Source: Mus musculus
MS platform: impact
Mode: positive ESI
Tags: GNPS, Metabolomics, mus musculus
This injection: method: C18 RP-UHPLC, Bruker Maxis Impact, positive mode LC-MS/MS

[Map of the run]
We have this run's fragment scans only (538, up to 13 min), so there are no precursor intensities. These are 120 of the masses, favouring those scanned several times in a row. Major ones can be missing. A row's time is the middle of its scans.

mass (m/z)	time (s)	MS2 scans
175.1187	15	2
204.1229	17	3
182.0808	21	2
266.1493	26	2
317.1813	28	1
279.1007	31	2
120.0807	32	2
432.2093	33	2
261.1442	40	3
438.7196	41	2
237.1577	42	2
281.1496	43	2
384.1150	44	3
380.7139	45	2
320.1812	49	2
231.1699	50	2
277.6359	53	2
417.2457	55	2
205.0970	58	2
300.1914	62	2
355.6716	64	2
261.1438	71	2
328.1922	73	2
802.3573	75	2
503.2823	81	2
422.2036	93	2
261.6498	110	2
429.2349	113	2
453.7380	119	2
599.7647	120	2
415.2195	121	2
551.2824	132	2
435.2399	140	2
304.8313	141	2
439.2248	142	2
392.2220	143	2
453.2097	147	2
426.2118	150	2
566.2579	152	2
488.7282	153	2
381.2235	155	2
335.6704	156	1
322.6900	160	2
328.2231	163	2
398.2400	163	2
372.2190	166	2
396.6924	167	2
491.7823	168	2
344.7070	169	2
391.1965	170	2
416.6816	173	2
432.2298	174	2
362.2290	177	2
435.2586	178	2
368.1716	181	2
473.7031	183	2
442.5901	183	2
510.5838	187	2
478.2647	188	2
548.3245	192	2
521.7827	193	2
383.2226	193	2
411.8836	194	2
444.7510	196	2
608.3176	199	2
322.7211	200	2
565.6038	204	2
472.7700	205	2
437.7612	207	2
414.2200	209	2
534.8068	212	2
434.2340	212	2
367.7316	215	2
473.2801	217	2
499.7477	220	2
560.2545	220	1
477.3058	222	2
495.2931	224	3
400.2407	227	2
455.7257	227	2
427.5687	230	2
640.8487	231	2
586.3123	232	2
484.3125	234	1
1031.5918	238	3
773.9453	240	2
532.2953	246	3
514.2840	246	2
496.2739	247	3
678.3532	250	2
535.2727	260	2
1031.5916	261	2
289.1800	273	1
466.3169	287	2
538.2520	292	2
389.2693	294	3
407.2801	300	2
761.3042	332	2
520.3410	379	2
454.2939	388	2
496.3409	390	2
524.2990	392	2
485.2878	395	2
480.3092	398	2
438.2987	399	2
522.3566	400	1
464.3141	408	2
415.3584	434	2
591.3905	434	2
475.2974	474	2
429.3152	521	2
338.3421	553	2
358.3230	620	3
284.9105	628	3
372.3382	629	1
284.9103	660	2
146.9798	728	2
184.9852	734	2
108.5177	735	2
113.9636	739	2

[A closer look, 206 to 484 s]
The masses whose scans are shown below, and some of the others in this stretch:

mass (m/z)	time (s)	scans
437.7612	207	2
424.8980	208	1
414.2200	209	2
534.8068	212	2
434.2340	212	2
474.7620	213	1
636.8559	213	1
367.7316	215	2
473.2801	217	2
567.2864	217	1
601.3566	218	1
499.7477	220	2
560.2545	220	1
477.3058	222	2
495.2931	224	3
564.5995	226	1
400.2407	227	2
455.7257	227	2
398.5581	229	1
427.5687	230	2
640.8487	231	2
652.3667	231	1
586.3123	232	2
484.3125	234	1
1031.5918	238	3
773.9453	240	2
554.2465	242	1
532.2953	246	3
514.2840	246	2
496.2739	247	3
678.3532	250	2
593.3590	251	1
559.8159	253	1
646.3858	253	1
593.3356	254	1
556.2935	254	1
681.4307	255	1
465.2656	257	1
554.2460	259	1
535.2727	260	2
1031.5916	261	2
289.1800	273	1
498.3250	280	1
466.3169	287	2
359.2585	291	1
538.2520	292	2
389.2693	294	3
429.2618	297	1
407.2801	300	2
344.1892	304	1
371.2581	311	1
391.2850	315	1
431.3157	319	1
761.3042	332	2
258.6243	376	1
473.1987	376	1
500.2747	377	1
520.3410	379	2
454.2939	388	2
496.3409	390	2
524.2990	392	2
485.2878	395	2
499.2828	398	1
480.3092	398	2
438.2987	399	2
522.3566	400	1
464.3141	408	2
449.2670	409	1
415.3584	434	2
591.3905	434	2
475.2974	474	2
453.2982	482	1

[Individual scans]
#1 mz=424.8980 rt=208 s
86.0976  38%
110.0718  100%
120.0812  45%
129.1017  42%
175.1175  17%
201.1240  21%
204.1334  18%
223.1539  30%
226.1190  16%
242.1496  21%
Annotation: Unassigned.

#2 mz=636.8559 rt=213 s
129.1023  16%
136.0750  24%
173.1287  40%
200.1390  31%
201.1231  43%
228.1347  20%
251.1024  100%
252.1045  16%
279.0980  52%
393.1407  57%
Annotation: Unassigned.

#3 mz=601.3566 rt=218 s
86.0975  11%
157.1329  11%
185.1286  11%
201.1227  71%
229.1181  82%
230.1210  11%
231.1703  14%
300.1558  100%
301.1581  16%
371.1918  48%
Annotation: Ion C27H49N6O9+, likely [M+H]+ of C27H48N6O9; structure open.
Peak formulas, by exact mass:
  157.1329 C8H17N2O+
  185.1286 C9H17N2O2+
  229.1181 C10H17N2O4+
  231.1703 C11H23N2O3+
  300.1558 C13H22N3O5+
  371.1918 C16H27N4O6+

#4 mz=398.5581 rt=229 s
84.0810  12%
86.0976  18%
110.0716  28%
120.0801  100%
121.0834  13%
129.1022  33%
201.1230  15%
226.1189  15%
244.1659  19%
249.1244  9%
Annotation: Low-mass fragments fit 84.0810 C5H10N+.

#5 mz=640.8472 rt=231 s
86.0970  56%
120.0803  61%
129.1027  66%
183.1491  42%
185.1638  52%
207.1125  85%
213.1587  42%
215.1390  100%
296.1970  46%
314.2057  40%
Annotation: Low-mass fragments fit 86.0970 C5H12N+.

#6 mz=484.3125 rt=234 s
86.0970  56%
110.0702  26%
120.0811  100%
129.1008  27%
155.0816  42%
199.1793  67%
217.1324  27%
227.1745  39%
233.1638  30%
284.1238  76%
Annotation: Low-mass fragments fit 155.0816 C7H11N2O2+, 86.0970 C5H12N+.

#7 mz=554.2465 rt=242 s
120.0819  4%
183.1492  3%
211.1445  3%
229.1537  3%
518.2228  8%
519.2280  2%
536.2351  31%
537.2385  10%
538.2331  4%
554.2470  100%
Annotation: Best formula C27H33FN7O3P as [M+H]+; not identified further.

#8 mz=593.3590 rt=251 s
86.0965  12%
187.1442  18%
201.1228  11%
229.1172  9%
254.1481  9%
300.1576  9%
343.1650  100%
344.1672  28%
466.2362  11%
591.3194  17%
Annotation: Low-mass fragments fit 86.0965 C5H12N+.

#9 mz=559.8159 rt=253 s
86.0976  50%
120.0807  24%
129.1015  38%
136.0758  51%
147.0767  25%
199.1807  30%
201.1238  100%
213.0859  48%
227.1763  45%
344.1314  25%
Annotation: Low-mass fragments fit 136.0758 C8H10NO+.

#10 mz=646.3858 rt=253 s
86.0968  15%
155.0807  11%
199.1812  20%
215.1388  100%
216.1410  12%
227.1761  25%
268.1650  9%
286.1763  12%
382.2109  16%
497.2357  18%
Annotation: Low-mass fragments fit 86.0968 C5H12N+.

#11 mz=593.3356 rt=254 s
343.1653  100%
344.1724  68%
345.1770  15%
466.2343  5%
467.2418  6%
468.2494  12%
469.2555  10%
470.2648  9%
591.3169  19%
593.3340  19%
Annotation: Ion C33H45N4O6+, likely [M+H]+ of C33H44N4O6; structure open. Class: Tetrapyrroles and derivatives.
Peak formulas, by exact mass:
  343.1653 C19H23N2O4+
  344.1724 C19H24N2O4+•
  466.2343 C26H32N3O5+
  467.2418 C28H35O6+
  468.2494 C26H34N3O5+
  470.2648 C26H36N3O5+
  593.3340 precursor
Possible structures for C33H44N4O6 [M+H]+ (probability):
  CCC1=C(C)C(=O)NC1CC1=NC(=Cc2[nH]c(CC3NC(=O)C(CC)C3C)c(C)c2CCC(=O)O)C(CCC(=O)O)=C1C (in silico) 12%
  CCC=C(C)C(Cc1[nH]c(C=C2N=C(CC3NC(=O)C(C)=C3CC)C(C)=C2CCC(=O)O)c(CCC(=O)O)c1C)NC=O 4%
  something else 84%

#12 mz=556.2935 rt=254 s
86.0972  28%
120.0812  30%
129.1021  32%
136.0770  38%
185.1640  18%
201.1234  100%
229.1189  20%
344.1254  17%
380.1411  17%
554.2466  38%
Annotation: Low-mass fragments fit 86.0972 C5H12N+.

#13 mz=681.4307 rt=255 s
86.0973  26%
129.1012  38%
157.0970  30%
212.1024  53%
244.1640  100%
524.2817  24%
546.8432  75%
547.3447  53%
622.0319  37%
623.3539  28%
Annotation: Low-mass fragments fit 157.0970 C7H13N2O2+.

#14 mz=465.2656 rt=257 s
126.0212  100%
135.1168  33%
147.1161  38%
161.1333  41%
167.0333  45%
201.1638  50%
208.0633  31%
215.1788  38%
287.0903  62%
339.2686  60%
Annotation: Low-mass fragments fit 147.1161 C11H15+, 135.1168 C10H15+.

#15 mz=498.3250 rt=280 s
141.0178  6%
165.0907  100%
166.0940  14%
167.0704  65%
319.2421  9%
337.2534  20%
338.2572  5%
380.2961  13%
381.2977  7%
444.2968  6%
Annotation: [M+H]+ of C27H47NO5S; best candidate, uncertain: CC(CCC(=O)NCCS(C)=O)C1CCC2C3C(O)CC4CC(O)CCC4(C)C3CC(O)C12C.
Peak formulas, by exact mass:
  141.0178 C6H5O4+
  165.0907 C10H13O2+
  167.0704 C9H11O3+
  319.2421 C24H31+
  337.2534 C24H33O+
Possible structures for C27H47NO5S [M+H]+ (probability):
  CC(CCC(=O)NCCS(C)=O)C1CCC2C3C(O)CC4CC(O)CCC4(C)C3CC(O)C12C 55%
  something else 45%

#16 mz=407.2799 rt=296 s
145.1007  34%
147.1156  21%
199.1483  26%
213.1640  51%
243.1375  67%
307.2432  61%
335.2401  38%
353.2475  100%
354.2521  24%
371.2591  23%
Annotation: [M+H]+ of 3-alpha-7-beta-12-keto (C24H38O5); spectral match. CC(CCC(=O)O)C1CCC2C3C(O)CC4CC(O)CCC4(C)C3CC(=O)C12C. Belongs to Steroids and steroid derivatives.
Peak formulas, by exact mass:
  145.1007 C11H13+
  199.1483 C15H19+
  213.1640 C16H21+
  307.2432 C23H31+
  353.2475 C24H33O2+ (loss of 3 H2O)
  371.2591 C24H35O3+ (loss of 2 H2O)

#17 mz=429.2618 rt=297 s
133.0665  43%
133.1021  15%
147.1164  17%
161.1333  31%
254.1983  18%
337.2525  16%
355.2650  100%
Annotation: Appears at about the same time as scan 16, and together they fit one molecule, C24H38O5, as [M+H]+ there and [M+Na]+ here. So this ion is probably C24H38NaO5+.

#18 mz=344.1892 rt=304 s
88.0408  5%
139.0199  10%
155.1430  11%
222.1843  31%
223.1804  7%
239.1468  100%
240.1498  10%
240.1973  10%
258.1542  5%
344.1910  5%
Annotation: Best ion formula, uncertain: C17H30NO4S+.
Peak formulas, by exact mass:
  155.1430 C10H19O+
  222.1843 C14H24NO+
  239.1468 C14H23OS+
  344.1910 precursor

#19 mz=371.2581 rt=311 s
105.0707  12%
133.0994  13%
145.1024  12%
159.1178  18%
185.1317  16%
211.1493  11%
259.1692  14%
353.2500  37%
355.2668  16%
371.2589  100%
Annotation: Ion formula C24H35O3+; adduct and structure open.

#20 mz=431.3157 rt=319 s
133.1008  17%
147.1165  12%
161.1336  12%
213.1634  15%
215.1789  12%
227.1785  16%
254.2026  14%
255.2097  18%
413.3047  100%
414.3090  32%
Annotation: Ion C27H43O4+, likely [M+H-2H2O]+ of C27H46O6; structure open. Class: Steroids and steroid derivatives.
Peak formulas, by exact mass:
  133.1008 C10H13+
  147.1165 C11H15+
  213.1634 C16H21+
  215.1789 C16H23+
  227.1785 C17H23+
  254.2026 C19H26+•
  255.2097 C19H27+
  413.3047 C27H41O3+ (loss of H2O)
Possible structures (probability):
  CC(CCCC(C)(O)C(=O)O)C1CCC2C3C(O)CC4CC(O)CCC4(C)C3CC(O)C12C as [M+H-2H2O]+ 12%
  CC(=CCCC(C)C1CCC2C3C(O)CC4CC(O)CCC4(C)C3CC(O)C12C)C(=O)O as [M+H-H2O]+ 4%
  CC(CCC(O)C(C)C(=O)O)C1CCC2C3C(O)CC4CC(O)CCC4(C)C3CC(O)C12C as [M+H-2H2O]+ 3%
  something else 81%

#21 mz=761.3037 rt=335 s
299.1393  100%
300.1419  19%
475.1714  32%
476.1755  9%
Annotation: [M+H]+ of C39H44N4O12; a weak lead is Bilirubin glucuronide, C=CC1=C(C)C(=Cc2[nH]c(Cc3[nH]c(C=C4NC(=O)C(C)=C4C=C)c(C)c3CCC(=O)O)c(CCC(=O)OC3OC(C(=O)O)C(O)C(O)C3O)c2C)NC1=O or something close to it. Class: Tetrapyrroles and derivatives.
Peak formulas, by exact mass:
  299.1393 C17H19N2O3+
  475.1714 C23H27N2O9+
Possible structures for C39H44N4O12 [M+H]+ (probability):
  Bilirubin glucuronide, C=CC1=C(C)C(=Cc2[nH]c(Cc3[nH]c(C=C4NC(=O)C(C)=C4C=C)c(C)c3CCC(=O)O)c(CCC(=O)OC3OC(C(=O)O)C(O)C(O)C3O)c2C)NC1=O 23%
  mono(glucosyluronic acid)bilirubin, C=CC1=C(C)C(=Cc2[nH]c(Cc3[nH]c(C=C4NC(=O)C(C)=C4C=C)c(C)c3CCC(=O)OC3OC(C(=O)O)C(O)C(O)C3O)c(CCC(=O)O)c2C)NC1=O 21%
  C=CC1=C(C)C(=Cc2[nH]c(Cc3[nH]c(C=C4NC(=O)C(C)=C4C=C)c(C)c3CCC(=O)O)c(CCC(=O)OC3C(O)C(O)OC(C(=O)O)C3O)c2C)NC1=O 3%
  C=CC1=C(C)C(=Cc2[nH]c(Cc3[nH]c(C=C4NC(=O)C(C)=C4C=C)c(C)c3CCC(=O)O)c(CCC(=O)OC3C(O)OC(C(=O)O)C(O)C3O)c2C)NC1=O 3%
  something else 50%

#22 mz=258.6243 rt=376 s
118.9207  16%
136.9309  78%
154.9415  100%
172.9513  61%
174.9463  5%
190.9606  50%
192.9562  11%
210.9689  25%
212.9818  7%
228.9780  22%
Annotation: Likely inorganic or metal-containing ion.

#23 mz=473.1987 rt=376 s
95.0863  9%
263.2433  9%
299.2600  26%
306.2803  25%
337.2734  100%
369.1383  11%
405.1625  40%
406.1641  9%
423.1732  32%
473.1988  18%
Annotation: Low-mass fragments fit 95.0863 C7H11+.

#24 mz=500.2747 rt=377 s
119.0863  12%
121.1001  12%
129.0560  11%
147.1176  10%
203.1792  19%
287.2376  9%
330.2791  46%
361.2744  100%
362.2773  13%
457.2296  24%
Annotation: A weak lead: LPE 18:2, C23H44NO7P, [M+Na]+. Another ion of the same compound would help confirm this.
Peak formulas, by exact mass:
  119.0863 C9H11+
  147.1176 C11H15+
  203.1792 C15H23+
  287.2376 C20H31O+
  330.2791 C22H36NO+

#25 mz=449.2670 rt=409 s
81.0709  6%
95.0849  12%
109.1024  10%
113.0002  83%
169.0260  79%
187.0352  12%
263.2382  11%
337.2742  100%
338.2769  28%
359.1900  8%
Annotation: Ion C22H42O7P+, likely [M+H]+ of C22H41O7P; structure open. Class: Glycerophospholipids.
Peak formulas, by exact mass:
  95.0849 C7H11+
  113.0002 CH6O4P+
  169.0260 C4H10O5P+
  263.2382 C18H31O+
  337.2742 C21H37O3+
Possible structures for C22H41O7P [M+H]+ (probability):
  CCCCCC=CCC=CCCCCCCCC(=O)OCC(O)COP(=O)(O)OC 44%
  CCCCCC=CCC=CCCCCCCCC(=O)OC(CO)COP(=O)(O)OC (in silico) 5%
  something else 51%

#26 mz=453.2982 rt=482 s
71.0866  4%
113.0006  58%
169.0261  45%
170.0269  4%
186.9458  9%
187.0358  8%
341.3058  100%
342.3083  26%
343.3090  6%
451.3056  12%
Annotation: [M+H]+ of C22H45O7P; a weak lead is CCCCCCCCCCCCCCCCCC(=O)OCC(O)COP(=O)(O)OC or something close to it. Class: Glycerophospholipids.
Peak formulas, by exact mass:
  113.0006 CH6O4P+
  169.0261 C4H10O5P+
  187.0358 C4H12O6P+
  341.3058 C21H41O3+

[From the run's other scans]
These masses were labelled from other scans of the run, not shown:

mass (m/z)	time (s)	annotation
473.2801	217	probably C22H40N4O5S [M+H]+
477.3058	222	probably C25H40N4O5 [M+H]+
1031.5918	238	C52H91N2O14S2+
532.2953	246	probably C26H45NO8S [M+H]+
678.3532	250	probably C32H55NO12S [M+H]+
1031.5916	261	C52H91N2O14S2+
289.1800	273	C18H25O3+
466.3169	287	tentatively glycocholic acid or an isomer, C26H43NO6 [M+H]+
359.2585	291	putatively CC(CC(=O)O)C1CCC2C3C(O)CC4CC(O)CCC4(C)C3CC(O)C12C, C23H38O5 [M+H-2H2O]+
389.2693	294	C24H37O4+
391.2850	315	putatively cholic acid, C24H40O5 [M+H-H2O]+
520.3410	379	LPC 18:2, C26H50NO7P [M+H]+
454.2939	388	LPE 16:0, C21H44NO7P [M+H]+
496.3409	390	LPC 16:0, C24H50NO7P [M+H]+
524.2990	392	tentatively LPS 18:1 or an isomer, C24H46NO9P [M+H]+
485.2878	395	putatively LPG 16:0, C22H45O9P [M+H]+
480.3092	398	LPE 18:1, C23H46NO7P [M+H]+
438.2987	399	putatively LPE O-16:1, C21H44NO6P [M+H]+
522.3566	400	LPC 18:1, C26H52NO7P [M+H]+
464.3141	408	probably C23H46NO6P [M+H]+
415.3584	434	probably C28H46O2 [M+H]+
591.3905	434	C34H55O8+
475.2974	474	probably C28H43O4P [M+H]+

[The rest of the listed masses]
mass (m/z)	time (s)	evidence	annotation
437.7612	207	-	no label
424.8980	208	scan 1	no label
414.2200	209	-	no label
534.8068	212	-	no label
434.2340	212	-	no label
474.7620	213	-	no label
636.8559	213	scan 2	no label
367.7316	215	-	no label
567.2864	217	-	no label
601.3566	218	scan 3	probably C27H48N6O9 [M+H]+
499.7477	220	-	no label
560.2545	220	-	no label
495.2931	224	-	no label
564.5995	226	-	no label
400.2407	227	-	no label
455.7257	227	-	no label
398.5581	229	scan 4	no label
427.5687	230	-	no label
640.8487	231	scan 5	no label
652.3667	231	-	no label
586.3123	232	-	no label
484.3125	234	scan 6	no label
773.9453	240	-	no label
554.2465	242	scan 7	probably C27H33FN7O3P [M+H]+
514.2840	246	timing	probably [M+H-H2O]+ of the molecule that gives 532.2953 (C26H45NO8S)
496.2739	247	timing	probably [M+H-2H2O]+ of the molecule that gives 532.2953 (C26H45NO8S)
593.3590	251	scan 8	no label
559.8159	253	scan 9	no label
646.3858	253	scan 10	no label
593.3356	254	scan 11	probably C33H44N4O6 [M+H]+
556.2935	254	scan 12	no label
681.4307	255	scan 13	no label
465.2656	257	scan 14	no label
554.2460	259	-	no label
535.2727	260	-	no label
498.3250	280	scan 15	tentatively CC(CCC(=O)NCCS(C)=O)C1CCC2C3C(O)CC4CC(O)CCC4(C)C3CC(O)C12C, C27H47NO5S [M+H]+
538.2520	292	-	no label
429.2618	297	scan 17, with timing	probably [M+Na]+ of the molecule that gives 407.2801 (putatively 3-alpha-7-beta-12-keto)
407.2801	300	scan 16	putatively 3-alpha-7-beta-12-keto, C24H38O5 [M+H]+
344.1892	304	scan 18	tentatively C17H30NO4S+
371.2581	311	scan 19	probably C24H35O3+
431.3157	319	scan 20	probably C27H46O6 [M+H-2H2O]+
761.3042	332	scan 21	tentatively Bilirubin glucuronide or an isomer, C39H44N4O12 [M+H]+
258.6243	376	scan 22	probably an inorganic or metal-containing ion
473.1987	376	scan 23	no label
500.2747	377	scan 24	tentatively LPE 18:2, C23H44NO7P [M+Na]+
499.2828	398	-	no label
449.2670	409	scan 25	probably C22H41O7P [M+H]+
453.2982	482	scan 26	tentatively CCCCCCCCCCCCCCCCCC(=O)OCC(O)COP(=O)(O)OC or an isomer, C22H45O7P [M+H]+

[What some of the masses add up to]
- At 246 s, 3 masses probably come from one molecule, C26H45NO8S: 532.2953 [M+H]+, 514.2840 [M+H-H2O]+ and 496.2739 [M+H-2H2O]+.
- At 300 s, 2 masses probably come from one molecule, putatively 3-alpha-7-beta-12-keto (C24H38O5): 407.2801 [M+H]+ and 429.2618 [M+Na]+.